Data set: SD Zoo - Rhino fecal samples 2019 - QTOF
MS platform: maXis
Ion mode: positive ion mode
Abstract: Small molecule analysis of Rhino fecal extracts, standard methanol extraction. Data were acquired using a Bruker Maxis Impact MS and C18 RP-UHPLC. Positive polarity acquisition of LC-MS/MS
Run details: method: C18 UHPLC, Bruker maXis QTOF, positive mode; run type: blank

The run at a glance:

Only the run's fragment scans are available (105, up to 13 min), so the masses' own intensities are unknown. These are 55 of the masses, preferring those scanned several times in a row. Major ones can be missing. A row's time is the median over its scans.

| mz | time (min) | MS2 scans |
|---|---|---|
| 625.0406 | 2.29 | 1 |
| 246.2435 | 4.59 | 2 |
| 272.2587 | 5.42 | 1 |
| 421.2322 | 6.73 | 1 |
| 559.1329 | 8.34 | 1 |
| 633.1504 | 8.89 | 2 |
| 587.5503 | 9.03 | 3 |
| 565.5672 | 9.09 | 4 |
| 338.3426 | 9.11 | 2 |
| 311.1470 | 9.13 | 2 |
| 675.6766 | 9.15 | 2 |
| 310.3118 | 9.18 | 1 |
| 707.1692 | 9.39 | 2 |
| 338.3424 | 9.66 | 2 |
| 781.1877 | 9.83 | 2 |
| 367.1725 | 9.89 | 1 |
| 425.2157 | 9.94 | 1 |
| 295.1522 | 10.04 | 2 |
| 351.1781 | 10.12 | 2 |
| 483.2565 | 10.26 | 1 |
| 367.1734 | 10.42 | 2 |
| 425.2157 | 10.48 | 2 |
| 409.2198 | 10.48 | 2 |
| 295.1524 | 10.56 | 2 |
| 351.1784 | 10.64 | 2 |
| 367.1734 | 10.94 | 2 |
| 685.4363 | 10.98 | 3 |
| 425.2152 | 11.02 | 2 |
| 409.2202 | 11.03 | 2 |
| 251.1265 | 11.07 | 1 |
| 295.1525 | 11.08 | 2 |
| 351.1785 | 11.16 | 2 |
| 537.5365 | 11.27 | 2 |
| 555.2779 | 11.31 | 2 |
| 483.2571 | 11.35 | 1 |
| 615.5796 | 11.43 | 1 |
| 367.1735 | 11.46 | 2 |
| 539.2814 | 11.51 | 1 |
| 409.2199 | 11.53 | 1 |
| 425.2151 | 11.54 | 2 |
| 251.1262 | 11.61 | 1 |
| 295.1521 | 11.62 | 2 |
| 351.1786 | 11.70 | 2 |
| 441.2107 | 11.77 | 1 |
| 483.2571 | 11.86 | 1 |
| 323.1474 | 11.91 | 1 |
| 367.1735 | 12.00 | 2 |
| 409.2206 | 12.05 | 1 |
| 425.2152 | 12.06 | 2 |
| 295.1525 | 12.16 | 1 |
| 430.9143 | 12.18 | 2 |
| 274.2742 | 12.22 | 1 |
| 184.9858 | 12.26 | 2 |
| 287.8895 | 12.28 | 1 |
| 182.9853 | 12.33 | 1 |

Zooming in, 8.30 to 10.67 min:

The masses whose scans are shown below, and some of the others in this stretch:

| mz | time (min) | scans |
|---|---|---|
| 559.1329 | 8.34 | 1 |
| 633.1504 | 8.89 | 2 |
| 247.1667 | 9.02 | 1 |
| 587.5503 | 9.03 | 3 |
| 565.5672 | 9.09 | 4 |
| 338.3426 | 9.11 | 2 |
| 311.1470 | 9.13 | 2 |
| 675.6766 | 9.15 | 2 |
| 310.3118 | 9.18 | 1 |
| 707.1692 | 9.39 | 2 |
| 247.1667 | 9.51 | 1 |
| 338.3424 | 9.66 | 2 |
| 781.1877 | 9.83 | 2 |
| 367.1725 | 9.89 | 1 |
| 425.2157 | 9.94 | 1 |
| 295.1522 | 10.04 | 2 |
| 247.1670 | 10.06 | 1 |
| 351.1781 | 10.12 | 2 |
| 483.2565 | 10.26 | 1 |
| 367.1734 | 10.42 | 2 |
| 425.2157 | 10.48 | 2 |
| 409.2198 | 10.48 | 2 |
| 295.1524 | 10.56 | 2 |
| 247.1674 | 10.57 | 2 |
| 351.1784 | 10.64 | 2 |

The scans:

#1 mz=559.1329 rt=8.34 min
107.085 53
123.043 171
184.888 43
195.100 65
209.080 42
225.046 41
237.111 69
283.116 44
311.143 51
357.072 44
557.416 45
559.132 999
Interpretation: Formula candidates: C24H33BrKN4O4+ 0.27. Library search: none.

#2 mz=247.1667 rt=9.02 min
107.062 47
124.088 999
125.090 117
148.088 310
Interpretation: Tentative composition C12H19N6+. (p = 0.74)

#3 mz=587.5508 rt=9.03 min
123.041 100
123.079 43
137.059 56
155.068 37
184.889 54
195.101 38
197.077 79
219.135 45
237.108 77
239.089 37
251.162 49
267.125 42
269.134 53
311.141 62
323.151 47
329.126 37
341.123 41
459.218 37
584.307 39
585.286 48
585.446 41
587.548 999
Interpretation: Tentative composition C36H72N2NaO2+. Another ion of the same compound would help confirm this.

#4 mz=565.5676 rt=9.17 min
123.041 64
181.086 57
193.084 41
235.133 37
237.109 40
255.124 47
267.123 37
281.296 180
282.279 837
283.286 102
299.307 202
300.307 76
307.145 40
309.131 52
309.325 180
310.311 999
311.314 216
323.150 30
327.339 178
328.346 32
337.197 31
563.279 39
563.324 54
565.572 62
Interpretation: [M+H]+ of C36H72N2O2; probably N-[2-(hexadecanoylamino)ethyl]octadecanamide, CCCCCCCCCCCCCCCCCC(=O)NCCNC(=O)CCCCCCCCCCCCCCC or a near isomer. (p = 0.71)

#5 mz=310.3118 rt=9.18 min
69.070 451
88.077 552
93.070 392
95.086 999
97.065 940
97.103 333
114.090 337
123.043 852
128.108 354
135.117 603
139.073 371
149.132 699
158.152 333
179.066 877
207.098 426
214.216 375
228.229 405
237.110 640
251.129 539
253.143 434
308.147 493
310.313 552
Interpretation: Tentative composition C20H40NO+. This scan alone may not settle the call. (p = 0.82)

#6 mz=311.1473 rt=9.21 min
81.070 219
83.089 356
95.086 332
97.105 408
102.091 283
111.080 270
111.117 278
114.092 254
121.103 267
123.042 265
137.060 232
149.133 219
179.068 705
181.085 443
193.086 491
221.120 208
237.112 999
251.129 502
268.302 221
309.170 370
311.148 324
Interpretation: Tentative composition C16H23O6+. This scan alone may not settle the call. (p = 0.67)

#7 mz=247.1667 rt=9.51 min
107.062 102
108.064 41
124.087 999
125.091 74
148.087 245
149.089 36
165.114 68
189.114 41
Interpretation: Tentative composition C12H19N6+. (p = 0.74)

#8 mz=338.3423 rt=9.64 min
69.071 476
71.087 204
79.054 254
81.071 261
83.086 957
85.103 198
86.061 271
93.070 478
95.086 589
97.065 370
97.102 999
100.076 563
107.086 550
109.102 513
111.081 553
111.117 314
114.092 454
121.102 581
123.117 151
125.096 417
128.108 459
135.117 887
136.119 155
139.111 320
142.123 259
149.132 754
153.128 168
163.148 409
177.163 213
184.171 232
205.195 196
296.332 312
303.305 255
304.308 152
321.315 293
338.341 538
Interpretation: Precursor loses NH3 to 321.315, H2O + NH3 to 303.305, C2H2O to 296.332. C22H44NO+; most likely C22H43NO as [M+H]+. No structure assigned. (p = 0.96) Class: Fatty Acyls.

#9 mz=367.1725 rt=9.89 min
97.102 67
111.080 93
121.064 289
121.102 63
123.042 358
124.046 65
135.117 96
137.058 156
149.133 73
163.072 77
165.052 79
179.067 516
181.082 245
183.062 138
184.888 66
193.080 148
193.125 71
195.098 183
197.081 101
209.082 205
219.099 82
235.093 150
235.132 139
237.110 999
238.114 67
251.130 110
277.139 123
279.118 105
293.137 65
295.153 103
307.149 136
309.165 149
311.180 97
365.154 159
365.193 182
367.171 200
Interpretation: C17H28NaO7+; most likely C17H28O7 as [M+Na]+. No structure assigned. This scan alone may not settle the call. (p = 0.77)

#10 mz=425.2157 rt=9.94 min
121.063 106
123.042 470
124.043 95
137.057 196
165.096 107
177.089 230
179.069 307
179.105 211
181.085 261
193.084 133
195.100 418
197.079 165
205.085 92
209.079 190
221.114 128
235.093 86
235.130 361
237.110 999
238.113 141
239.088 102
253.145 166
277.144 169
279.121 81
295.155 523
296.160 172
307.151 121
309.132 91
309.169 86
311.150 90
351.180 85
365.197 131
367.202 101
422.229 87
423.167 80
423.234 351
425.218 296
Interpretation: Precursor loses C2H4O2 to 365.197. C20H34NaO8+; most likely C20H34O8 as [M+Na]+. No structure assigned. (p = 0.88)

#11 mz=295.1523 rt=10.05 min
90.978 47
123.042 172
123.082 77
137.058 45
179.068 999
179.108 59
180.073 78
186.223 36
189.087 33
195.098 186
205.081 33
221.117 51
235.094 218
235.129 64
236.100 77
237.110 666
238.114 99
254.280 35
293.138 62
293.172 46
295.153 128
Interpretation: Tentative composition C14H24NaO5+. (p = 0.80).
Ranked candidates for C14H24O5 [M+Na]+: 1,2-bis[(4S)-2,2-dimethyl-1,3-dioxolan-4-yl]but-3-en-2-ol, C=CC(O)(CC1COC(C)(C)O1)C1COC(C)(C)O1 (0.16); not listed (0.84)

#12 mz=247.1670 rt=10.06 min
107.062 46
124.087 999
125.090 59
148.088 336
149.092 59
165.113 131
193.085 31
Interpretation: Tentative composition C12H19N6+. (p = 0.74)

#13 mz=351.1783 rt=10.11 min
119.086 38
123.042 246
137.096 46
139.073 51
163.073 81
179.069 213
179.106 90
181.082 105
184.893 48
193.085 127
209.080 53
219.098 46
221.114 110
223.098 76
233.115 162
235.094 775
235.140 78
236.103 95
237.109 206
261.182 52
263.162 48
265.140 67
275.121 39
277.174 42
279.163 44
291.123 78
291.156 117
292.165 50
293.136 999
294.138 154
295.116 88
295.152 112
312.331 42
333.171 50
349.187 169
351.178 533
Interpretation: Precursor loses C2H4O2 to 291.156. C17H28NaO6+; most likely C17H28O6 as [M+Na]+. No structure assigned. (p = 0.82)

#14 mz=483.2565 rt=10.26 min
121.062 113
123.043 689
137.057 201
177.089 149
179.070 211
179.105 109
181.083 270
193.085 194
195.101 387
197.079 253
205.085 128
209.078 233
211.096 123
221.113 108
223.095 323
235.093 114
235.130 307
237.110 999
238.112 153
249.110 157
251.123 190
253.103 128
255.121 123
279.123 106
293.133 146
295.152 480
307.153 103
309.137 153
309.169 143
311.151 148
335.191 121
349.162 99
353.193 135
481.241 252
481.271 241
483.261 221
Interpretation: Tentative composition C23H40NaO9+. This scan alone may not settle the call. (p = 0.72)

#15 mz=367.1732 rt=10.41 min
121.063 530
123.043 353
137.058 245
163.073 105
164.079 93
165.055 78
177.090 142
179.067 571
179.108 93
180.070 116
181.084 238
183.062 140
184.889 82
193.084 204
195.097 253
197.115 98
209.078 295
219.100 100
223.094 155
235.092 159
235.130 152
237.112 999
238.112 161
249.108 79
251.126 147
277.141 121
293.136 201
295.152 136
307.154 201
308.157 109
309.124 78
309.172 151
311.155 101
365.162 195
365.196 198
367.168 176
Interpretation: Precursor loses C2H4O2 to 307.154. C17H28NaO7+; most likely C17H28O7 as [M+Na]+. No structure assigned. This scan alone may not settle the call. (p = 0.74)

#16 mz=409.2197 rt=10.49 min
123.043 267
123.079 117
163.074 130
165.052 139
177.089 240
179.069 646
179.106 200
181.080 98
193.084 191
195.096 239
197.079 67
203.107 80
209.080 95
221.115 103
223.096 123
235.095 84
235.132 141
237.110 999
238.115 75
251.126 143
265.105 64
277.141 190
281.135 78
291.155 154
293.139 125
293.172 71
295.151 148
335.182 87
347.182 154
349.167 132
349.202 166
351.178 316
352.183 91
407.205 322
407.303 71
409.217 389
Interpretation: Tentative composition C20H34NaO7+. The call may need more than this one scan. (p = 0.65)

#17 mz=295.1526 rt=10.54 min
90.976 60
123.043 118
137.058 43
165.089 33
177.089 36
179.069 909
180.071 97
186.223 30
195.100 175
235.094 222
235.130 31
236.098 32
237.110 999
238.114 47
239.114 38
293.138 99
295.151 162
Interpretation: Tentative composition C14H24NaO5+. (p = 0.80).
Ranked candidates for C14H24O5 [M+Na]+: 1,2-bis[(4S)-2,2-dimethyl-1,3-dioxolan-4-yl]but-3-en-2-ol, C=CC(O)(CC1COC(C)(C)O1)C1COC(C)(C)O1 (0.16); not listed (0.84)

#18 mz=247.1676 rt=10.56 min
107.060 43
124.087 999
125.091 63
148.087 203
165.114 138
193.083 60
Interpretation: Tentative composition C12H19N6+. (p = 0.74)

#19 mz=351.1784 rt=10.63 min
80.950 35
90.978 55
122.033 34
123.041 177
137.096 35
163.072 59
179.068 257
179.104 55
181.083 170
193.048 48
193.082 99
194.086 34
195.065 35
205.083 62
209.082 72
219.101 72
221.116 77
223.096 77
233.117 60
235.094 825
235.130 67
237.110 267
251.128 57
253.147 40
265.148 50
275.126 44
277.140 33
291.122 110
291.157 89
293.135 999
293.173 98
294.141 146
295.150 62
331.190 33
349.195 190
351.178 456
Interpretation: C17H28NaO6+; most likely C17H28O6 as [M+Na]+. No structure assigned. (p = 0.83)

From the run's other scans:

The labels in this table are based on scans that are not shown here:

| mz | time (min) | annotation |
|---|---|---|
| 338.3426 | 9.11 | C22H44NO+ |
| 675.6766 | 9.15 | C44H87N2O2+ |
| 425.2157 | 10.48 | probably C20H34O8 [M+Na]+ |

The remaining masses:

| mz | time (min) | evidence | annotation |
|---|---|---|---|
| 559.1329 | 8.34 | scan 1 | no label |
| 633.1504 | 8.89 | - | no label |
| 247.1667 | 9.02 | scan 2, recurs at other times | tentatively C12H19N6+ (perhaps background, or a peak's tail) |
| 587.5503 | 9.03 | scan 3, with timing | probably [M+Na]+ of the molecule that gives 565.5672 (likely N-[2-(hexadecanoylamino)ethyl]octadecanamide or an isomer), usually a lab contaminant |
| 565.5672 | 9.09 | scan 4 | likely N-[2-(hexadecanoylamino)ethyl]octadecanamide or an isomer, C36H72N2O2 [M+H]+, usually a lab contaminant |
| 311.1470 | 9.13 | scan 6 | tentatively C16H23O6+ |
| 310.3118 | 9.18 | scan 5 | tentatively C20H40NO+ |
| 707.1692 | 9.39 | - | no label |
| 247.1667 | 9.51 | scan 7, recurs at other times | tentatively C12H19N6+ (perhaps background, or a peak's tail) |
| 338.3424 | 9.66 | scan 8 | probably C22H43NO [M+H]+ |
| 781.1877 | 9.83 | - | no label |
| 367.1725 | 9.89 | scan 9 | probably C17H28O7 [M+Na]+ |
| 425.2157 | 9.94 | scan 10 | probably C20H34O8 [M+Na]+ |
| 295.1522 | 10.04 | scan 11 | tentatively C14H24NaO5+ |
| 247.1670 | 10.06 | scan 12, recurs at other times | tentatively C12H19N6+ (perhaps background, or a peak's tail) |
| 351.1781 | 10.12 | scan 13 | probably C17H28O6 [M+Na]+ |
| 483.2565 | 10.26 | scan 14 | tentatively C23H40NaO9+ |
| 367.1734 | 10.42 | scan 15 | probably C17H28O7 [M+Na]+ |
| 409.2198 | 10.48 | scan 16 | tentatively C20H34NaO7+ |
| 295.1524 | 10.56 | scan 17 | tentatively C14H24NaO5+ |
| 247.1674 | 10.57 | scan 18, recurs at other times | tentatively C12H19N6+ (perhaps background, or a peak's tail) |
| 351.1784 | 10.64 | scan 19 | probably C17H28O6 [M+Na]+ |

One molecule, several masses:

- At 9.09 min, 2 masses probably come from one molecule, likely N-[2-(hexadecanoylamino)ethyl]octadecanamide or an isomer (C36H72N2O2), usually a lab contaminant: 565.5672 [M+H]+ and 587.5503 [M+Na]+.